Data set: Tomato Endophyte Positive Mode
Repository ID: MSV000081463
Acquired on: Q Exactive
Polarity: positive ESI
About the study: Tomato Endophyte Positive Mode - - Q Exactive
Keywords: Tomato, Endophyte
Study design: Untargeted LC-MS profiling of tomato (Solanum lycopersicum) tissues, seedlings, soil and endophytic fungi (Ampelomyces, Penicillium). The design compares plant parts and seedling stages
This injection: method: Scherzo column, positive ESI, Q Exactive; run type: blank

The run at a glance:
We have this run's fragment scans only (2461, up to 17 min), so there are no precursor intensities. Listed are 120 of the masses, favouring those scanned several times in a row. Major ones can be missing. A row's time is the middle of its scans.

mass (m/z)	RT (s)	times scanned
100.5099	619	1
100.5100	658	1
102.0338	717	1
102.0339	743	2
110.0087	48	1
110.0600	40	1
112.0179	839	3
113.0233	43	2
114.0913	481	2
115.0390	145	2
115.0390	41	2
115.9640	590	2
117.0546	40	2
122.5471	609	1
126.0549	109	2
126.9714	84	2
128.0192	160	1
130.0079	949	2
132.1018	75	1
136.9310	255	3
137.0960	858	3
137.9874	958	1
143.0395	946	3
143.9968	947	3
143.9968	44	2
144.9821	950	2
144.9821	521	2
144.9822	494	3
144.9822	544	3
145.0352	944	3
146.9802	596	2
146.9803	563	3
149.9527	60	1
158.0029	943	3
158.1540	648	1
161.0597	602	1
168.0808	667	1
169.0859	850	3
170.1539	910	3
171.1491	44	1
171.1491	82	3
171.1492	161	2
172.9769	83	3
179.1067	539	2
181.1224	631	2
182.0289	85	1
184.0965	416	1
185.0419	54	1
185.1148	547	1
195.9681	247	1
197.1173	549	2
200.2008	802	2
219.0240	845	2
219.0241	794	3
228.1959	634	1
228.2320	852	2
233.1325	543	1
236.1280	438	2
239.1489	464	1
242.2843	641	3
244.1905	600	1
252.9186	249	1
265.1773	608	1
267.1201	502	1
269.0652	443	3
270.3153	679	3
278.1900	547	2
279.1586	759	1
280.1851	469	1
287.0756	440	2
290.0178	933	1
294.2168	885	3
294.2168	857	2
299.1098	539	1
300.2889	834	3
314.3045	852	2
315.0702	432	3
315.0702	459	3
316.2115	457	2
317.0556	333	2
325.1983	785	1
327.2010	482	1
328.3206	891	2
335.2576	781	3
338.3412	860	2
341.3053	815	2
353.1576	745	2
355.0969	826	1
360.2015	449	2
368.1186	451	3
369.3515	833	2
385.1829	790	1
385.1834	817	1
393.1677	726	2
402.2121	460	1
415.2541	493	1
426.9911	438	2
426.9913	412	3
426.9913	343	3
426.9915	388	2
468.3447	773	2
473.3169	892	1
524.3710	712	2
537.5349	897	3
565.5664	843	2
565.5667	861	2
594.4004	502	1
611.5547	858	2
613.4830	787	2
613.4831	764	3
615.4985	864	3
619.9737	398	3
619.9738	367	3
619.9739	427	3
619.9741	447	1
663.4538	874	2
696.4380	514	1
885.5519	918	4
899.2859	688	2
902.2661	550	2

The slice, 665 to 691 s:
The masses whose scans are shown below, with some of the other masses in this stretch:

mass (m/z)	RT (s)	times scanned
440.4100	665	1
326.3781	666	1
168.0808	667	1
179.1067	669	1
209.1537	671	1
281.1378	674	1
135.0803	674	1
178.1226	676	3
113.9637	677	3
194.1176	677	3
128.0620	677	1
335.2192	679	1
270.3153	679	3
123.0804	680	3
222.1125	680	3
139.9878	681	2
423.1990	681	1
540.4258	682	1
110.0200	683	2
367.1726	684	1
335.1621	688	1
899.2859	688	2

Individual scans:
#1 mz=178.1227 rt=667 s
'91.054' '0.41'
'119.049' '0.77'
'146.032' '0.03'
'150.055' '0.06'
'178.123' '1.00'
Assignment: The ion is C11H16NO+. Estimated probability 1.00.
Assigned peaks:
  91.054 C7H7+ (C4H9NO lost)
  119.049 C8H7O+ (C3H9N lost)
  178.123 C11H16NO+ precursor
Ranked candidates for C11H16NO [M]+:
  [(E)-2-(4-hydroxyphenyl)ethenyl]-trimethylazanium, C[N+](C)(C)C=Cc1ccc(O)cc1 0.12
  trimethyl(phenacyl)azanium, C[N+](C)(C)CC(=O)c1ccccc1 0.10
  trimethyl-(4-methylbenzoyl)azanium, Cc1ccc(C(=O)[N+](C)(C)C)cc1 0.06
  (2-formylphenyl)methyl-trimethylazanium, C[N+](C)(C)Cc1ccccc1C=O 0.05
  something else 0.67

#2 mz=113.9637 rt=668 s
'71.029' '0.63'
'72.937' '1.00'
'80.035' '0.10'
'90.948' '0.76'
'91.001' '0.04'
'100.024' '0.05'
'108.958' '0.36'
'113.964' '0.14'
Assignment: Likely iron adduct ion: FeC2H4NO+. Estimated probability 0.97.

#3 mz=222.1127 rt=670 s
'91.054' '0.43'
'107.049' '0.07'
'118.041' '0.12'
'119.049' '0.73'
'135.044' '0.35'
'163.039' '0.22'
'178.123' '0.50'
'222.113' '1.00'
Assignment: The ion is C12H16NO3+. Estimated probability 1.00.
Assigned peaks:
  91.054 C7H7+
  107.049 C7H7O+
  118.041 C8H6O+•
  119.049 C8H7O+
  135.044 C8H7O2+ (C4H9NO lost)
  163.039 C9H7O3+ (C3H9N lost)
  178.123 C11H16NO+ (CO2 lost)
  222.113 C12H16NO3+ precursor

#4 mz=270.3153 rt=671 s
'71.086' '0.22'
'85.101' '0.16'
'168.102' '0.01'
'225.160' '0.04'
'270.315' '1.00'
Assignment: The ion is C18H40N+. Estimated probability 1.00. Class: Organonitrogen compounds.
Assigned peaks:
  71.086 C5H11+
  85.101 C6H13+
  270.315 C18H40N+ precursor

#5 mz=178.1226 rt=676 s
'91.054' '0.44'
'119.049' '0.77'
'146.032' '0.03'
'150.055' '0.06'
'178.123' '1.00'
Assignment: The ion is C11H16NO+. Estimated probability 1.00.
Assigned peaks:
  91.054 C7H7+ (C4H9NO lost)
  119.049 C8H7O+ (C3H9N lost)
  178.123 C11H16NO+ precursor
Ranked candidates for C11H16NO [M]+:
  [(E)-2-(4-hydroxyphenyl)ethenyl]-trimethylazanium, C[N+](C)(C)C=Cc1ccc(O)cc1 0.12
  trimethyl(phenacyl)azanium, C[N+](C)(C)CC(=O)c1ccccc1 0.10
  trimethyl-(4-methylbenzoyl)azanium, Cc1ccc(C(=O)[N+](C)(C)C)cc1 0.06
  (2-formylphenyl)methyl-trimethylazanium, C[N+](C)(C)Cc1ccccc1C=O 0.05
  something else 0.67

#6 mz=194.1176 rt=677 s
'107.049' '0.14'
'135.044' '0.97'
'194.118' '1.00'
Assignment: The ion is C11H16NO2+. Estimated probability 0.99.
Assigned peaks:
  107.049 C7H7O+ (C4H9NO lost)
  135.044 C8H7O2+ (C3H9N lost)
  194.118 C11H16NO2+ precursor

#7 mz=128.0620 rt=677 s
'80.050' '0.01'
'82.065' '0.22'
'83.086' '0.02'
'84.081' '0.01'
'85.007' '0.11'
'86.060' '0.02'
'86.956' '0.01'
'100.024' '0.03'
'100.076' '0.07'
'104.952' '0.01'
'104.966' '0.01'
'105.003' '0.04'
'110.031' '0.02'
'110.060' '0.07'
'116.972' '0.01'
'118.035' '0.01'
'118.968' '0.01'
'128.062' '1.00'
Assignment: No annotation.

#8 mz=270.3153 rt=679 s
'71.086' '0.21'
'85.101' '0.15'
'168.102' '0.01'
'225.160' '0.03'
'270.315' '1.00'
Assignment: The ion is C18H40N+. Estimated probability 1.00. Class: Organonitrogen compounds.
Assigned peaks:
  71.086 C5H11+
  85.101 C6H13+
  270.315 C18H40N+ precursor

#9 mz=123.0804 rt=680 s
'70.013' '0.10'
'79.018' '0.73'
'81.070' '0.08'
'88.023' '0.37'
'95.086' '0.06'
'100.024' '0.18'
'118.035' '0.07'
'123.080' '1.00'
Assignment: C8H11O+; most likely C8H10O as [M+H]+. No structure assigned. Estimated probability 0.95.
Assigned peaks:
  79.018 C5H3O+ (C3H8 lost)
  81.070 C6H9+ (C2H2O lost)
  95.086 C7H11+ (CO lost)
  123.080 C8H11O+ precursor

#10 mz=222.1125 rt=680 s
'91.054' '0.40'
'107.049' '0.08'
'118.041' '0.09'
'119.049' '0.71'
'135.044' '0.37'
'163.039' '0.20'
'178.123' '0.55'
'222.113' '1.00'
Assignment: The ion is C12H16NO3+. Estimated probability 1.00.
Assigned peaks:
  91.054 C7H7+
  107.049 C7H7O+
  118.041 C8H6O+•
  119.049 C8H7O+
  135.044 C8H7O2+ (C4H9NO lost)
  163.039 C9H7O3+ (C3H9N lost)
  178.123 C11H16NO+ (CO2 lost)
  222.113 C12H16NO3+ precursor

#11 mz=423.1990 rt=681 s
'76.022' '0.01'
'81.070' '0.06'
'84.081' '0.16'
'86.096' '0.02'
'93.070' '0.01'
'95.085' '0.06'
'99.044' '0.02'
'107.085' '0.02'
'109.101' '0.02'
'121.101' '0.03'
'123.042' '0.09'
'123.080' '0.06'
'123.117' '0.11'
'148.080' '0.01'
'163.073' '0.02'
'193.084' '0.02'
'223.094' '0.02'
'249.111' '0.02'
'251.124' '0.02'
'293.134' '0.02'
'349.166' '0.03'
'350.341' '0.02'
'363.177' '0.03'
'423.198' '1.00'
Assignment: By mass alone: 123.117 C9H15+, 123.080 C8H11O+, 121.101 C9H13+, 109.101 C8H13+, 107.085 C8H11+, 99.044 C5H7O2+, 95.085 C7H11+, 93.070 C7H9+, 86.096 C5H12N+, 84.081 C5H10N+, 81.070 C6H9+. Possible markers: 84.081 (lysine or pipecolate immonium).

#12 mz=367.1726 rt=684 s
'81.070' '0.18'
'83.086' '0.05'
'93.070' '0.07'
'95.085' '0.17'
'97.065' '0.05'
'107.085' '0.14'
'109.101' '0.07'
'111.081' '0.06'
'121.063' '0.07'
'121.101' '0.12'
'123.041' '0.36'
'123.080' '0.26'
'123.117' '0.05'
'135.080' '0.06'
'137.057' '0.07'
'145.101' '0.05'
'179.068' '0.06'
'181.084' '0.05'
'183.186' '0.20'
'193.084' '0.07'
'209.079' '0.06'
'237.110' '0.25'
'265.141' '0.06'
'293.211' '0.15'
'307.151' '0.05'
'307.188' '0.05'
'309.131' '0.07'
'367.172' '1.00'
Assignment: C17H28NaO7+; most likely C17H28O7 as [M+Na]+. No structure assigned. Estimated probability 0.73.
Assigned peaks:
  81.070 C6H9+
  83.086 C6H11+
  93.070 C7H9+
  95.085 C7H11+
  97.065 C6H9O+
  107.085 C8H11+
  109.101 C8H13+
  111.081 C7H11O+
  121.063 C6H10NaO+
  121.101 C9H13+
  123.041 C5H8NaO2+
  123.080 C8H11O+
  123.117 C9H15+
  135.080 C9H11O+
  137.057 C6H10NaO2+
  145.101 C11H13+
  179.068 C8H12NaO3+
  181.084 C8H14NaO3+
  193.084 C9H14NaO3+
  209.079 C9H14NaO4+
  237.110 C11H18NaO4+
  265.141 C13H22NaO4+
  307.151 C15H24NaO5+ (C2H4O2 lost)
  309.131 C14H22NaO6+ (C3H6O lost)
  367.172 C17H28NaO7+ precursor

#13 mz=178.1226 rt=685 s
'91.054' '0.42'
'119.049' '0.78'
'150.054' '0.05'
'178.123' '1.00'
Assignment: The ion is C11H16NO+. Estimated probability 1.00.
Assigned peaks:
  91.054 C7H7+ (C4H9NO lost)
  119.049 C8H7O+ (C3H9N lost)
  178.123 C11H16NO+ precursor
Ranked candidates for C11H16NO [M]+:
  [(E)-2-(4-hydroxyphenyl)ethenyl]-trimethylazanium, C[N+](C)(C)C=Cc1ccc(O)cc1 0.12
  trimethyl(phenacyl)azanium, C[N+](C)(C)CC(=O)c1ccccc1 0.10
  trimethyl-(4-methylbenzoyl)azanium, Cc1ccc(C(=O)[N+](C)(C)C)cc1 0.06
  (2-formylphenyl)methyl-trimethylazanium, C[N+](C)(C)Cc1ccccc1C=O 0.05
  something else 0.67

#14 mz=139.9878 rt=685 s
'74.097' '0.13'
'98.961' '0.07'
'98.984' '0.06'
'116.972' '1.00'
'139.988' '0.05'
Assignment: Likely inorganic or metal-containing ion. Estimated probability 0.80.

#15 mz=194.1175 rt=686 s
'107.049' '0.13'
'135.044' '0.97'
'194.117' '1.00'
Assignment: The ion is C11H16NO2+. Estimated probability 0.99.
Assigned peaks:
  107.049 C7H7O+ (C4H9NO lost)
  135.044 C8H7O2+ (C3H9N lost)
  194.117 C11H16NO2+ precursor

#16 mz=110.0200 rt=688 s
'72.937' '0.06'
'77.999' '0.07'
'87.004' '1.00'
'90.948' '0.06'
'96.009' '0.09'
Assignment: Likely inorganic or metal-containing ion. Estimated probability 0.92.

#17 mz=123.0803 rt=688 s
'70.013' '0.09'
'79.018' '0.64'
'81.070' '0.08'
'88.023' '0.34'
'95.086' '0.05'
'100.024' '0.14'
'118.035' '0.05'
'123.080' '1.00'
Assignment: C8H11O+; most likely C8H10O as [M+H]+. No structure assigned. Estimated probability 0.96.
Assigned peaks:
  79.018 C5H3O+ (C3H8 lost)
  81.070 C6H9+ (C2H2O lost)
  95.086 C7H11+ (CO lost)
  123.080 C8H11O+ precursor

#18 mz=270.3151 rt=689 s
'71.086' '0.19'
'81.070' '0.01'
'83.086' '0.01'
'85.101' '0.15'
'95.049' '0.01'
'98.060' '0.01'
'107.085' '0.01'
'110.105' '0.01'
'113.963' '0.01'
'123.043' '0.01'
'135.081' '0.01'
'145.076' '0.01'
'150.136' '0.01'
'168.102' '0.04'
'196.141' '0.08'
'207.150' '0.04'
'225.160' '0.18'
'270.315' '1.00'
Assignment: The ion is C18H40N+. This scan alone may not settle the call. Estimated probability 0.97.
Assigned peaks:
  71.086 C5H11+
  83.086 C6H11+
  85.101 C6H13+
  270.315 C18H40N+ precursor

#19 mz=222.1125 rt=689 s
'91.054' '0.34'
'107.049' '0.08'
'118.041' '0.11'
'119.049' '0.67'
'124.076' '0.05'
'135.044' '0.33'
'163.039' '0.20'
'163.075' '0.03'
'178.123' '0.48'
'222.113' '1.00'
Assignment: The ion is C12H16NO3+. Estimated probability 1.00.
Assigned peaks:
  91.054 C7H7+
  107.049 C7H7O+
  118.041 C8H6O+•
  119.049 C8H7O+
  124.076 C7H10NO+ (C5H6O2 lost)
  135.044 C8H7O2+ (C4H9NO lost)
  163.039 C9H7O3+ (C3H9N lost)
  163.075 C10H11O2+ (C2H5NO lost)
  178.123 C11H16NO+ (CO2 lost)
  222.113 C12H16NO3+ precursor

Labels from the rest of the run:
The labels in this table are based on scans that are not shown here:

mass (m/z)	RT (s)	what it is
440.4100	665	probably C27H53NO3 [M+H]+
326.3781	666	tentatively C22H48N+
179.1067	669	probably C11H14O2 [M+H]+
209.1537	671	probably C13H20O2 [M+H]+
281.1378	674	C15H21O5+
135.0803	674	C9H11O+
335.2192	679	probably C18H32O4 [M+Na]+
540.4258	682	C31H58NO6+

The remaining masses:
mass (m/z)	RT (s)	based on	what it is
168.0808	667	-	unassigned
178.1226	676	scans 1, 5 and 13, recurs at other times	C11H16NO+ (perhaps background, or a peak's tail)
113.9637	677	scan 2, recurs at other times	probably an iron adduct ion (perhaps background, or a peak's tail)
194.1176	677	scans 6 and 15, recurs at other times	C11H16NO2+ (perhaps background, or a peak's tail)
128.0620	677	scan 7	unassigned
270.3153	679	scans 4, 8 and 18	C18H40N+
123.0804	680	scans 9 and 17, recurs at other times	probably C8H10O [M+H]+ (perhaps background, or a peak's tail)
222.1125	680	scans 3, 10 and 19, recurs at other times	C12H16NO3+ (perhaps background, or a peak's tail)
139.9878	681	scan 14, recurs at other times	probably an inorganic or metal-containing ion (perhaps background, or a peak's tail)
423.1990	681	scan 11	unassigned
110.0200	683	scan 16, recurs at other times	probably an inorganic or metal-containing ion (perhaps background, or a peak's tail)
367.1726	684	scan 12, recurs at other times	probably C17H28O7 [M+Na]+ (perhaps background, or a peak's tail)
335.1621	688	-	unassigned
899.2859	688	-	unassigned